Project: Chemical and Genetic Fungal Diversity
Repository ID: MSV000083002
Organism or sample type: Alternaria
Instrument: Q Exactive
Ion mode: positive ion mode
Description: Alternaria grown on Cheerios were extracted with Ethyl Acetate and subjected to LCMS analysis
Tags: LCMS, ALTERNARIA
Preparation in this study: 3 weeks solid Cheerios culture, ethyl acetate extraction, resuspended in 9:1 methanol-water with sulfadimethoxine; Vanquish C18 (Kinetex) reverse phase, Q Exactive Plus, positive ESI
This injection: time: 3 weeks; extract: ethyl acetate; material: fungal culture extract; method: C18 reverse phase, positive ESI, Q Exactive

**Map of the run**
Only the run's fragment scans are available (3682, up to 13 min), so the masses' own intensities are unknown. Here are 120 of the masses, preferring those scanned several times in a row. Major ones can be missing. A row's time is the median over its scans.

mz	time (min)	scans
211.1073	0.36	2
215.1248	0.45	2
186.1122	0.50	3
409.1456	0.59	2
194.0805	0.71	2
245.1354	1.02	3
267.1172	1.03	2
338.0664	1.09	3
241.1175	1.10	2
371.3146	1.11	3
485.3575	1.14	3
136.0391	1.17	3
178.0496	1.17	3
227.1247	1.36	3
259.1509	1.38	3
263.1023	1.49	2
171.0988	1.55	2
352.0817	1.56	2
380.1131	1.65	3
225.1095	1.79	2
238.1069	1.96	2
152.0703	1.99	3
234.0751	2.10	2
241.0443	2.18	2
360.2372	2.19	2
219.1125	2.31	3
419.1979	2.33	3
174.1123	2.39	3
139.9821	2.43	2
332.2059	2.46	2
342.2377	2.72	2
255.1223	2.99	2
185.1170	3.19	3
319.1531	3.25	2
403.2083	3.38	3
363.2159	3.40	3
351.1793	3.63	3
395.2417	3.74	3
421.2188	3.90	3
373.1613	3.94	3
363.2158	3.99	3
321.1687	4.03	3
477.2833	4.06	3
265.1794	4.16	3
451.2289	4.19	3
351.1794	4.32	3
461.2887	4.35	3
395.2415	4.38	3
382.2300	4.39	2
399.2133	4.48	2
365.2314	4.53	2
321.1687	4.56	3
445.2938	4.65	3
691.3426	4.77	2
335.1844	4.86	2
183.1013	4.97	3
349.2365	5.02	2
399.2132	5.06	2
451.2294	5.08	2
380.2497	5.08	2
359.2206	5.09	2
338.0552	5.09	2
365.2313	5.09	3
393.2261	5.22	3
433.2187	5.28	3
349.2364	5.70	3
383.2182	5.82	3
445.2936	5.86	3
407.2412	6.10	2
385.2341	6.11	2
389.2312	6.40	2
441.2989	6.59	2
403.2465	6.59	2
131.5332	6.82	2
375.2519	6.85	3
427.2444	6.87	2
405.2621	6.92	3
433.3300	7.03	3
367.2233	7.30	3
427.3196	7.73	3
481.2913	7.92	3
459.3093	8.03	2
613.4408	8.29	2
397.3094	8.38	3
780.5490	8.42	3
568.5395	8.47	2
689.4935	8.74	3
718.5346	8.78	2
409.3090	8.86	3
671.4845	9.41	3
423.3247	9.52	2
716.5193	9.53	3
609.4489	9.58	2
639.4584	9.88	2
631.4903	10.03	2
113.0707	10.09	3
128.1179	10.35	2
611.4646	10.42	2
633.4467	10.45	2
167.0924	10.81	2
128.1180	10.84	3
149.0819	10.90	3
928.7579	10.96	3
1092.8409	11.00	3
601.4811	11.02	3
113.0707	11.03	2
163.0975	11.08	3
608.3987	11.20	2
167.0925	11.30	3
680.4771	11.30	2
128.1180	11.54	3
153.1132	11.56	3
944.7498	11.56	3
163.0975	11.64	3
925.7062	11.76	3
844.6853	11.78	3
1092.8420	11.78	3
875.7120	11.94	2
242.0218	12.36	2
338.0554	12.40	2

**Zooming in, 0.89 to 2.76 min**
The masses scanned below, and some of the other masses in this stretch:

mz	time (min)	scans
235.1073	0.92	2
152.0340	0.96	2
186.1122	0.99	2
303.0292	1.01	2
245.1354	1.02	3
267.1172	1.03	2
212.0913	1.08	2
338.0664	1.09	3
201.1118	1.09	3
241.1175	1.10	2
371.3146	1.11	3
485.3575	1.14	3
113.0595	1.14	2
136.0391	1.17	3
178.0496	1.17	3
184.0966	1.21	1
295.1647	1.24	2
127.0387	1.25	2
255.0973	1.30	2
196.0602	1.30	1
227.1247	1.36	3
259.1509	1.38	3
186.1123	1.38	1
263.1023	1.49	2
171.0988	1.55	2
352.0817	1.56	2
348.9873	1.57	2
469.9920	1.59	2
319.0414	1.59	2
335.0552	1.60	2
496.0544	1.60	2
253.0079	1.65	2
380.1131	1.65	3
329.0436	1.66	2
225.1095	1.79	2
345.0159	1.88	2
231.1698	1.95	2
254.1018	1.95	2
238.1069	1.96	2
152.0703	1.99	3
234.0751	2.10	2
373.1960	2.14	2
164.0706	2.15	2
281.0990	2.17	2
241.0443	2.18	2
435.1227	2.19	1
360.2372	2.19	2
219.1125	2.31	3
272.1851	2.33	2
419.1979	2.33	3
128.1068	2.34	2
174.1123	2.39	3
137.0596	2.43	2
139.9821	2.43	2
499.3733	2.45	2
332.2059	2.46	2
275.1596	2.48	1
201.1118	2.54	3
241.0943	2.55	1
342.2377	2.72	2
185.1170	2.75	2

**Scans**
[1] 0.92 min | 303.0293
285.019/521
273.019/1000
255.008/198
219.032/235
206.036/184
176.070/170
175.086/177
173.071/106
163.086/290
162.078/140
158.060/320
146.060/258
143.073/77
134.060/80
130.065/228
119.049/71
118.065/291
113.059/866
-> Ion C12H13Cl2N2O3+, likely [M+H]+ of C12H12Cl2N2O3; structure open.
Peak formulas, by exact mass:
  113.059 = C6H9O2+
  118.065 = C8H8N+
  119.049 = C8H7O+
  130.065 = C9H8N+
  134.060 = C8H8NO+
  146.060 = C9H8NO+
  158.060 = C10H8NO+
  162.078 = C9H10N2O+•
  163.086 = C9H11N2O+
  173.071 = C10H9N2O+
  175.086 = C10H11N2O+
  176.070 = C10H10NO2+
  206.036 = C11H9ClNO+ (loss of CH4ClNO2)
  219.032 = C11H8ClN2O+
  255.008 = C11H9Cl2N2O+ (loss of CH4O2)
  273.019 = C11H11Cl2N2O2+ (loss of CH2O)
  285.019 = C12H11Cl2N2O2+ (loss of H2O)

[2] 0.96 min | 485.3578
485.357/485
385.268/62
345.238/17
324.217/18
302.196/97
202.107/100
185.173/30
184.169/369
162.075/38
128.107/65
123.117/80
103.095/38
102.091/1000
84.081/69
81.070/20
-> Ion C26H49N2O6+, likely [M+H]+ of C26H48N2O6; structure open. Class: Piperidines.
Possible structures for C26H48N2O6 [M+H]+ (probability):
  CC1(C)CC(OC(=O)CCC(=O)OC2CC(C)(C)N(CCO)C(C)(C)C2)CC(C)(C)N1CCO 0.49
  CCON1C(C)(C)CC(OC(=O)CCC(=O)OC2CC(C)(C)N(OCC)C(C)(C)C2)CC1(C)C 0.05
  other 0.46
Peak formulas, by exact mass:
  84.081 = C5H10N+
  102.091 = C5H12NO+
  123.117 = C9H15+
  128.107 = C7H14NO+
  184.169 = C11H22NO+
  202.107 = C9H16NO4+
  302.196 = C15H28NO5+
  385.268 = C20H37N2O5+
  485.357 = C26H49N2O6+ precursor

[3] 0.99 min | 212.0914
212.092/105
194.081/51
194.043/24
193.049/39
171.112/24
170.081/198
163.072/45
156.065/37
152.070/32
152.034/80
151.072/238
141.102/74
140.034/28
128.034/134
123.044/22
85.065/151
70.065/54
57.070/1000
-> Ion C10H14NO4+, likely [M+H]+ of C10H13NO4; structure open.
Peak formulas, by exact mass:
  57.070 = C4H9+
  70.065 = C4H8N+
  85.065 = C5H9O+
  128.034 = C5H6NO3+ (loss of C5H8O)
  152.034 = C7H6NO3+ (loss of C3H8O)
  170.081 = C8H12NO3+ (loss of C2H2O)
  194.081 = C10H12NO3+ (loss of H2O)
  212.092 = C10H14NO4+ precursor

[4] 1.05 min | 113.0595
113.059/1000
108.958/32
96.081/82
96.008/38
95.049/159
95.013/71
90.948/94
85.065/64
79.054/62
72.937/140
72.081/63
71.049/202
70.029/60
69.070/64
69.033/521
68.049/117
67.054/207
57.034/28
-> Ion formula C6H9O2+; adduct and structure open.
Possible structures for C6H10O3 [M+H-H2O]+ (probability):
  (Hydroxyethyl)methacrylate, C=C(C)C(=O)OCCO 0.14
  other 0.86
Peak formulas, by exact mass:
  57.034 = C3H5O+ (loss of C3H4O)
  67.054 = C5H7+ (loss of CH2O2)
  69.033 = C4H5O+ (loss of C2H4O)
  69.070 = C5H9+ (loss of CO2)
  71.049 = C4H7O+ (loss of C2H2O)
  85.065 = C5H9O+ (loss of CO)
  95.049 = C6H7O+ (loss of H2O)
  113.059 = C6H9O2+ precursor

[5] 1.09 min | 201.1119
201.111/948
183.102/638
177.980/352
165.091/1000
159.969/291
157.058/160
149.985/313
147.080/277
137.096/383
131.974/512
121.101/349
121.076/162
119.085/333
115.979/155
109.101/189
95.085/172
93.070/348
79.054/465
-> Ion formula C10H17O4+; adduct and structure open.
Peak formulas, by exact mass:
  79.054 = C6H7+
  93.070 = C7H9+
  95.085 = C7H11+
  109.101 = C8H13+ (loss of C2H4O4)
  119.085 = C9H11+
  137.096 = C9H13O+ (loss of CH2O2 + H2O)
  147.080 = C10H11O+ (loss of 3 H2O)
  165.091 = C10H13O2+ (loss of 2 H2O)
  183.102 = C10H15O3+ (loss of H2O)
  201.111 = C10H17O4+ precursor

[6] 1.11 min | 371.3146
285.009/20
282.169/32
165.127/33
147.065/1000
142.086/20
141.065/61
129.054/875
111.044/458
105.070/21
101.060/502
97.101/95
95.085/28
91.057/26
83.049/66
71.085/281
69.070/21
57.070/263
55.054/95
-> C22H42O4, [M+H]+: Di(2-ethylhexyl) adipate or an isomer (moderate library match). CCCCC(CC)COC(=O)CCCCC(=O)OCC(CC)CCCC. (Fatty Acyls).
Peak formulas, by exact mass:
  55.054 = C4H7+
  57.070 = C4H9+
  69.070 = C5H9+
  71.085 = C5H11+
  101.060 = C5H9O2+
  111.044 = C6H7O2+
  129.054 = C6H9O3+
  147.065 = C6H11O4+

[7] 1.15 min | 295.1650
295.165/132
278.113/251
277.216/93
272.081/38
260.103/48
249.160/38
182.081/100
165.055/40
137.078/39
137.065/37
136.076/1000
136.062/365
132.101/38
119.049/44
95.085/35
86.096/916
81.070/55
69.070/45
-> Ion C15H23N2O4+, likely [M+H]+ of C15H22N2O4; structure open. Class: Carboxylic acids and derivatives.
Peak formulas, by exact mass:
  69.070 = C5H9+
  81.070 = C6H9+
  86.096 = C5H12N+
  119.049 = C8H7O+
  136.076 = C8H10NO+
  165.055 = C9H9O3+
  182.081 = C9H12NO3+
  295.165 = C15H23N2O4+ precursor

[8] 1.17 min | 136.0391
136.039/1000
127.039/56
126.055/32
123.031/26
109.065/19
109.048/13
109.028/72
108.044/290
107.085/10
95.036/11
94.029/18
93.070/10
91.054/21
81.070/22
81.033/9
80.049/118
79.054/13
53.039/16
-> Ion formula C7H6NO2+; adduct and structure open.
Peak formulas, by exact mass:
  53.039 = C4H5+ (loss of C3HNO2)
  80.049 = C5H6N+ (loss of C2O2)
  94.029 = C5H4NO+ (loss of C2H2O)
  108.044 = C6H6NO+ (loss of CO)
  109.028 = C6H5O2+ (loss of HCN)
  136.039 = C7H6NO2+ precursor

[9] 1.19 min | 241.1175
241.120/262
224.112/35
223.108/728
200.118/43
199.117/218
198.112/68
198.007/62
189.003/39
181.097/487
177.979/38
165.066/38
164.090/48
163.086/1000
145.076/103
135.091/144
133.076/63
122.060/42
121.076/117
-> Ion C11H17N2O4+, likely [M+H]+ of C11H16N2O4; structure open.
Peak formulas, by exact mass:
  121.076 = C7H9N2+
  122.060 = C7H8NO+
  133.076 = C8H9N2+
  135.091 = C8H11N2+
  145.076 = C9H9N2+
  163.086 = C9H11N2O+ (loss of C2H6O3)
  181.097 = C9H13N2O2+ (loss of C2H4O2)
  198.112 = C10H16NO3+ (loss of HNCO)
  223.108 = C11H15N2O3+ (loss of H2O)
  241.120 = C11H17N2O4+ precursor

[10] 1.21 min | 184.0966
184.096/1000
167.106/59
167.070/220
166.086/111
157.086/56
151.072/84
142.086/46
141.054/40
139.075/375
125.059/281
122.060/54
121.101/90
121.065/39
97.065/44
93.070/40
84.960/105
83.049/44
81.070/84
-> Ion C9H14NO3+, likely [M+H]+ of C9H13NO3; structure open.
Possible structures for C9H13NO3 [M+H]+ (probability):
  3-Aipta, CC(=O)C1=C(O)C(C(C)C)NC1=O 0.10
  other 0.90
Peak formulas, by exact mass:
  81.070 = C6H9+
  83.049 = C5H7O+
  93.070 = C7H9+ (loss of C2H5NO3)
  97.065 = C6H9O+ (loss of C3H5NO2)
  121.065 = C8H9O+ (loss of CH5NO2)
  122.060 = C7H8NO+ (loss of C2H6O2)
  125.059 = C7H9O2+ (loss of C2H5NO)
  139.075 = C8H11O2+ (loss of CH3NO)
  141.054 = C7H9O3+ (loss of C2H5N)
  142.086 = C7H12NO2+ (loss of C2H2O)
  157.086 = C8H13O3+ (loss of HCN)
  166.086 = C9H12NO2+ (loss of H2O)
  167.070 = C9H11O3+ (loss of NH3)
  184.096 = C9H14NO3+ precursor

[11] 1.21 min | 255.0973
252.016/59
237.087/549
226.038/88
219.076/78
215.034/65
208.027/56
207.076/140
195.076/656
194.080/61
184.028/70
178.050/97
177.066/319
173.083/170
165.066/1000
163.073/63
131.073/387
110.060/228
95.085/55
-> Ion formula C11H15N2O5+; adduct and structure open. Class: Benzene and substituted derivatives.
Peak formulas, by exact mass:
  95.085 = C7H11+
  110.060 = C6H8NO+
  131.073 = C9H9N+•
  165.066 = C8H9N2O2+ (loss of C3H6O3)
  177.066 = C9H9N2O2+ (loss of C2H6O3)
  178.050 = C9H8NO3+ (loss of C2H7NO2)
  194.080 = C10H12NO3+ (loss of CH3NO2)
  195.076 = C9H11N2O3+ (loss of C2H4O2)
  207.076 = C10H11N2O3+ (loss of CH4O2)
  219.076 = C11H11N2O3+ (loss of 2 H2O)
  237.087 = C11H13N2O4+ (loss of H2O)

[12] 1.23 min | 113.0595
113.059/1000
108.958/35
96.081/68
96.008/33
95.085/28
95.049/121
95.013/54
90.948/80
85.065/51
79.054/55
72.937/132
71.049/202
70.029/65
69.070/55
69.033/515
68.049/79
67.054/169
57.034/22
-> Ion formula C6H9O2+; adduct and structure open. Possibly formed in the source.
Peak formulas, by exact mass:
  57.034 = C3H5O+ (loss of C3H4O)
  67.054 = C5H7+ (loss of CH2O2)
  69.033 = C4H5O+ (loss of C2H4O)
  69.070 = C5H9+ (loss of CO2)
  71.049 = C4H7O+ (loss of C2H2O)
  85.065 = C5H9O+ (loss of CO)
  95.049 = C6H7O+ (loss of H2O)
  113.059 = C6H9O2+ precursor

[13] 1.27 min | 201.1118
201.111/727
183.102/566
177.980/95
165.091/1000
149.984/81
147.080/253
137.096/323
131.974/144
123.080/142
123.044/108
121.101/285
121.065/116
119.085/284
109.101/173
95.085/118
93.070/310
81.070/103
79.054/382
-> Ion formula C10H17O4+; adduct and structure open.
Peak formulas, by exact mass:
  79.054 = C6H7+
  81.070 = C6H9+
  93.070 = C7H9+
  95.085 = C7H11+
  109.101 = C8H13+ (loss of C2H4O4)
  119.085 = C9H11+
  121.065 = C8H9O+
  123.044 = C7H7O2+
  123.080 = C8H11O+ (loss of C2H6O3)
  137.096 = C9H13O+ (loss of CH2O2 + H2O)
  147.080 = C10H11O+ (loss of 3 H2O)
  165.091 = C10H13O2+ (loss of 2 H2O)
  183.102 = C10H15O3+ (loss of H2O)
  201.111 = C10H17O4+ precursor

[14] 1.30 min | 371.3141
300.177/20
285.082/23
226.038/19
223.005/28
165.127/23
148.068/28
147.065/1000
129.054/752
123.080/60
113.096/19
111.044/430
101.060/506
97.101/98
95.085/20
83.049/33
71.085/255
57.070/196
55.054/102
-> Putatively Di(2-ethylhexyl) adipate (C22H42O4, [M+H]+): CCCCC(CC)COC(=O)CCCCC(=O)OCC(CC)CCCC. Compound class: Fatty Acyls.
Peak formulas, by exact mass:
  55.054 = C4H7+
  57.070 = C4H9+ from *CCCC
  71.085 = C5H11+
  101.060 = C5H9O2+
  111.044 = C6H7O2+
  129.054 = C6H9O3+
  147.065 = C6H11O4+

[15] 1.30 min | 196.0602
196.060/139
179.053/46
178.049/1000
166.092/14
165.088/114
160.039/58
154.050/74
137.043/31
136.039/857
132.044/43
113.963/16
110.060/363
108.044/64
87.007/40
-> Ion formula C9H10NO4+; adduct and structure open.
Peak formulas, by exact mass:
  108.044 = C6H6NO+ (loss of C3H4O3)
  110.060 = C6H8NO+ (loss of C3H2O3)
  132.044 = C8H6NO+ (loss of CH2O2 + H2O)
  136.039 = C7H6NO2+ (loss of C2H4O2)
  154.050 = C7H8NO3+ (loss of C2H2O)
  160.039 = C9H6NO2+ (loss of 2 H2O)
  178.049 = C9H8NO3+ (loss of H2O)
  196.060 = C9H10NO4+ precursor

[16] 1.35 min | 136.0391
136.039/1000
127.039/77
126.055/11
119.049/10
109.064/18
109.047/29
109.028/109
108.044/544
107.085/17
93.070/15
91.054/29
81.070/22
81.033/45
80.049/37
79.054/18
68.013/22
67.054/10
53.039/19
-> Ion formula C7H6NO2+; adduct and structure open.
Peak formulas, by exact mass:
  68.013 = C3H2NO+ (loss of C4H4O)
  80.049 = C5H6N+ (loss of C2O2)
  81.033 = C5H5O+ (loss of C2HNO)
  108.044 = C6H6NO+ (loss of CO)
  109.028 = C6H5O2+ (loss of HCN)
  136.039 = C7H6NO2+ precursor

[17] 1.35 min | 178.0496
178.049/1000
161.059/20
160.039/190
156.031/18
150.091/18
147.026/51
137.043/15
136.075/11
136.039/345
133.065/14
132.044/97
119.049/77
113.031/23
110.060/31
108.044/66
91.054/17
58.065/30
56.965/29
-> Ion formula C9H8NO3+; adduct and structure open.
Peak formulas, by exact mass:
  91.054 = C7H7+ (loss of C2HNO3)
  108.044 = C6H6NO+ (loss of C3H2O2)
  119.049 = C8H7O+ (loss of CHNO2)
  132.044 = C8H6NO+ (loss of CH2O2)
  136.039 = C7H6NO2+ (loss of C2H2O)
  160.039 = C9H6NO2+ (loss of H2O)
  178.049 = C9H8NO3+ precursor

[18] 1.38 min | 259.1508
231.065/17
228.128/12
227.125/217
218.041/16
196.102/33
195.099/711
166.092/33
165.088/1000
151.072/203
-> Ion C9H19N6O3+, likely [M+H]+ of C9H18N6O3; structure open. Class: Triazines.
Possible structures for C9H18N6O3 [M+H]+ (probability):
  COCNc1nc(NCOC)nc(NCOC)n1 0.45
  COCNc1nc(N)nc(N(COC)COC)n1 0.24
  other 0.31
Peak formulas, by exact mass:
  165.088 = C6H9N6+
  195.099 = C7H11N6O+
  227.125 = C8H15N6O2+ (loss of CH4O)

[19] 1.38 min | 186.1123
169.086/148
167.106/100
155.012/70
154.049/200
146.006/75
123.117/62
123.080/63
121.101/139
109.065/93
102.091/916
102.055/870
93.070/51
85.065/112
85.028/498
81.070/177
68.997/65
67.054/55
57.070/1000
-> Ion formula C9H16NO3+; adduct and structure open.
Peak formulas, by exact mass:
  57.070 = C4H9+
  67.054 = C5H7+
  68.997 = C3HO2+
  81.070 = C6H9+
  85.028 = C4H5O2+
  85.065 = C5H9O+
  93.070 = C7H9+ (loss of C2H7NO3)
  102.055 = C4H8NO2+ (loss of C5H8O)
  102.091 = C5H12NO+ (loss of C4H4O2)
  109.065 = C7H9O+ (loss of C2H7NO2)
  123.080 = C8H11O+ (loss of CH5NO2)
  169.086 = C9H13O3+ (loss of NH3)

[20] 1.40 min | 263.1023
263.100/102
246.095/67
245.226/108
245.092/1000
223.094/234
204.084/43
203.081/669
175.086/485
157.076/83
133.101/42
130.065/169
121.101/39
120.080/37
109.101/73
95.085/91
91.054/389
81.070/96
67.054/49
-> Ion C13H15N2O4+, likely [M+H]+ of C13H14N2O4; structure open. Class: Carboxylic acids and derivatives.
Possible structures for C13H14N2O4 [M+H]+ (probability):
  O=C(O)CC1NC(=O)C(Cc2ccccc2)NC1=O 0.46
  other 0.54
Peak formulas, by exact mass:
  67.054 = C5H7+
  81.070 = C6H9+
  91.054 = C7H7+
  95.085 = C7H11+
  130.065 = C9H8N+
  157.076 = C10H9N2+
  175.086 = C10H11N2O+ (loss of C3H4O3)
  203.081 = C11H11N2O2+ (loss of C2H4O2)
  245.092 = C13H13N2O3+ (loss of H2O)
  263.100 = C13H15N2O4+ precursor

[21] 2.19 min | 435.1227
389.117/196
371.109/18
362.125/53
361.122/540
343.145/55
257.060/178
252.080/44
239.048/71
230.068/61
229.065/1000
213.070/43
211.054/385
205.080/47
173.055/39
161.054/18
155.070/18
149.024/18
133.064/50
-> Neutral losses: CH2O2 to 389.117, C2H2O3 to 361.122. Small ions: 133.064 C9H9O+.

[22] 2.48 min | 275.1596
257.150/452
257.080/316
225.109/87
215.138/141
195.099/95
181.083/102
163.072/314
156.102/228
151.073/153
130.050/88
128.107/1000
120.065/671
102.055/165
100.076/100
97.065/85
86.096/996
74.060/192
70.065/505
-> Ion C12H23N2O5+, likely [M+H]+ of C12H22N2O5; structure open. Class: Carboxylic acids and derivatives.
Peak formulas, by exact mass:
  70.065 = C4H8N+
  74.060 = C3H8NO+
  86.096 = C5H12N+
  97.065 = C6H9O+
  100.076 = C5H10NO+
  102.055 = C4H8NO2+
  120.065 = C4H10NO3+
  128.107 = C7H14NO+
  130.050 = C5H8NO3+
  156.102 = C8H14NO2+
  215.138 = C10H19N2O3+ (loss of C2H4O2)

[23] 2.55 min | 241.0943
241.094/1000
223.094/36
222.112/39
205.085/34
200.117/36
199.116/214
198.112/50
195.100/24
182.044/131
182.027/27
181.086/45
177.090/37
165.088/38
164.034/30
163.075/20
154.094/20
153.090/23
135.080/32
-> Ion formula C12H14N2NaO2+; adduct and structure open. Another ion of the same compound would help confirm this.

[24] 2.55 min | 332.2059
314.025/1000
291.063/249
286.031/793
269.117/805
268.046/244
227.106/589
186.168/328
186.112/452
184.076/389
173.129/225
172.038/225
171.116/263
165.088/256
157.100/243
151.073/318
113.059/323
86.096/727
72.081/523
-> Probably not a sample metabolite as such: calcium adduct ion, CaC11H33N4O3Na+.

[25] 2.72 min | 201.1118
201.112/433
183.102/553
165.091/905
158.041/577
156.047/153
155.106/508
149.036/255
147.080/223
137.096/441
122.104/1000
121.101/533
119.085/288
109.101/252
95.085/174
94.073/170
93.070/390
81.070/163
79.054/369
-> Ion C10H17O4+, likely [M+H]+ of C10H16O4; structure open.
Peak formulas, by exact mass:
  79.054 = C6H7+
  81.070 = C6H9+
  93.070 = C7H9+
  95.085 = C7H11+
  109.101 = C8H13+ (loss of C2H4O4)
  119.085 = C9H11+
  137.096 = C9H13O+ (loss of CH2O2 + H2O)
  147.080 = C10H11O+ (loss of 3 H2O)
  155.106 = C9H15O2+ (loss of CH2O2)
  165.091 = C10H13O2+ (loss of 2 H2O)
  183.102 = C10H15O3+ (loss of H2O)
  201.112 = C10H17O4+ precursor

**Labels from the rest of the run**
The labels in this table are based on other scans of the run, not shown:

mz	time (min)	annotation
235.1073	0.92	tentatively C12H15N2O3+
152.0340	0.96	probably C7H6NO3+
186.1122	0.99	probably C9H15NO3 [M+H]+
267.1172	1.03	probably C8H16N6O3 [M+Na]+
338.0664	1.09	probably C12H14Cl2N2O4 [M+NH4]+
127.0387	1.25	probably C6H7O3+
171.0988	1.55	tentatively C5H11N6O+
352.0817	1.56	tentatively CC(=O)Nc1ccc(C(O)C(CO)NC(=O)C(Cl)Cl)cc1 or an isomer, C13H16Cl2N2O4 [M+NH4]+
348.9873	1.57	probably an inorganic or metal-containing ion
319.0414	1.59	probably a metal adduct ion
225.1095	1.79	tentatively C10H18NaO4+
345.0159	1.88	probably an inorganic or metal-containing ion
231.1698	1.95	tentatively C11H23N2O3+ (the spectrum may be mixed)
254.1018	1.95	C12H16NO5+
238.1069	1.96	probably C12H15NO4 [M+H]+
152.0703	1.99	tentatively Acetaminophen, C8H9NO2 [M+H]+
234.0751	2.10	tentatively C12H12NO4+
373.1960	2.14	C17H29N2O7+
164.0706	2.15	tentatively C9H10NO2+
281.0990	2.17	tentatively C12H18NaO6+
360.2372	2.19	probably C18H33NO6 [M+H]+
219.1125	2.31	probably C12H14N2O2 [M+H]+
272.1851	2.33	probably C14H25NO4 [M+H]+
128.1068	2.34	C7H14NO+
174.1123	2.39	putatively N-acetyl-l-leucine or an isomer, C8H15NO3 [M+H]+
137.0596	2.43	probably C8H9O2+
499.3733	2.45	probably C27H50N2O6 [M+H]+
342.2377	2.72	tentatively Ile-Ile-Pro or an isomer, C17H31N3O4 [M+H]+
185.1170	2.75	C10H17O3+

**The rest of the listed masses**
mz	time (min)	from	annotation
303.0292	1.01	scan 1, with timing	probably [M+H-H2O]+ of the molecule that gives 338.0664 (C12H14Cl2N2O4)
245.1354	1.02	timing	probably [M+H]+ of the molecule that gives 267.1172 (C8H16N6O3)
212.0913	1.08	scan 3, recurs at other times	probably C10H13NO4 [M+H]+ (perhaps background, or a peak's tail)
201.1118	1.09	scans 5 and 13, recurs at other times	C10H17O4+ (perhaps background, or a peak's tail)
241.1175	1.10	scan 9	probably C11H16N2O4 [M+H]+
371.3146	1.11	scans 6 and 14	putatively Di(2-ethylhexyl) adipate, C22H42O4 [M+H]+, usually a lab contaminant
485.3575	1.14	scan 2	probably C26H48N2O6 [M+H]+
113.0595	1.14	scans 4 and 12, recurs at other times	C6H9O2+ (perhaps background, or a peak's tail)
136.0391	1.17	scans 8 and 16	C7H6NO2+
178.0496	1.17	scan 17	C9H8NO3+
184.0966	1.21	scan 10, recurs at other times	probably C9H13NO3 [M+H]+ (perhaps background, or a peak's tail)
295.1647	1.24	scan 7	probably C15H22N2O4 [M+H]+
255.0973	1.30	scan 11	C11H15N2O5+
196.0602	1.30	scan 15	C9H10NO4+
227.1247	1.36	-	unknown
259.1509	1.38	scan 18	probably C9H18N6O3 [M+H]+
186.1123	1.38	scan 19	C9H16NO3+
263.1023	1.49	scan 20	probably C13H14N2O4 [M+H]+
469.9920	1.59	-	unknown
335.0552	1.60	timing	probably [M+H]+ of the molecule that gives 352.0817 (tentatively CC(=O)Nc1ccc(C(O)C(CO)NC(=O)C(Cl)Cl)cc1 or an isomer)
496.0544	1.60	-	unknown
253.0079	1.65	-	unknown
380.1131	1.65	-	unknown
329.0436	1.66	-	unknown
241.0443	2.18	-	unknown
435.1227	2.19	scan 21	unknown
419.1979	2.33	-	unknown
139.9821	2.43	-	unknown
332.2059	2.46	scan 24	probably a calcium adduct ion
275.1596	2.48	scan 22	probably C12H22N2O5 [M+H]+
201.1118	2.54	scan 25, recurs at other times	probably C10H16O4 [M+H]+ (perhaps background, or a peak's tail)
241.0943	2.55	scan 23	probably C12H14N2NaO2+

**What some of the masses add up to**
- At 1.03 min, 2 masses probably come from one molecule, C8H16N6O3: 267.1172 [M+Na]+ and 245.1354 [M+H]+.
- At 1.09 min, 2 masses probably come from one molecule, C12H14Cl2N2O4: 338.0664 [M+NH4]+ and 303.0292 [M+H-H2O]+.
- At 1.56 min, 2 masses probably come from one molecule, tentatively CC(=O)Nc1ccc(C(O)C(CO)NC(=O)C(Cl)Cl)cc1 or an isomer (C13H16Cl2N2O4): 352.0817 [M+NH4]+ and 335.0552 [M+H]+.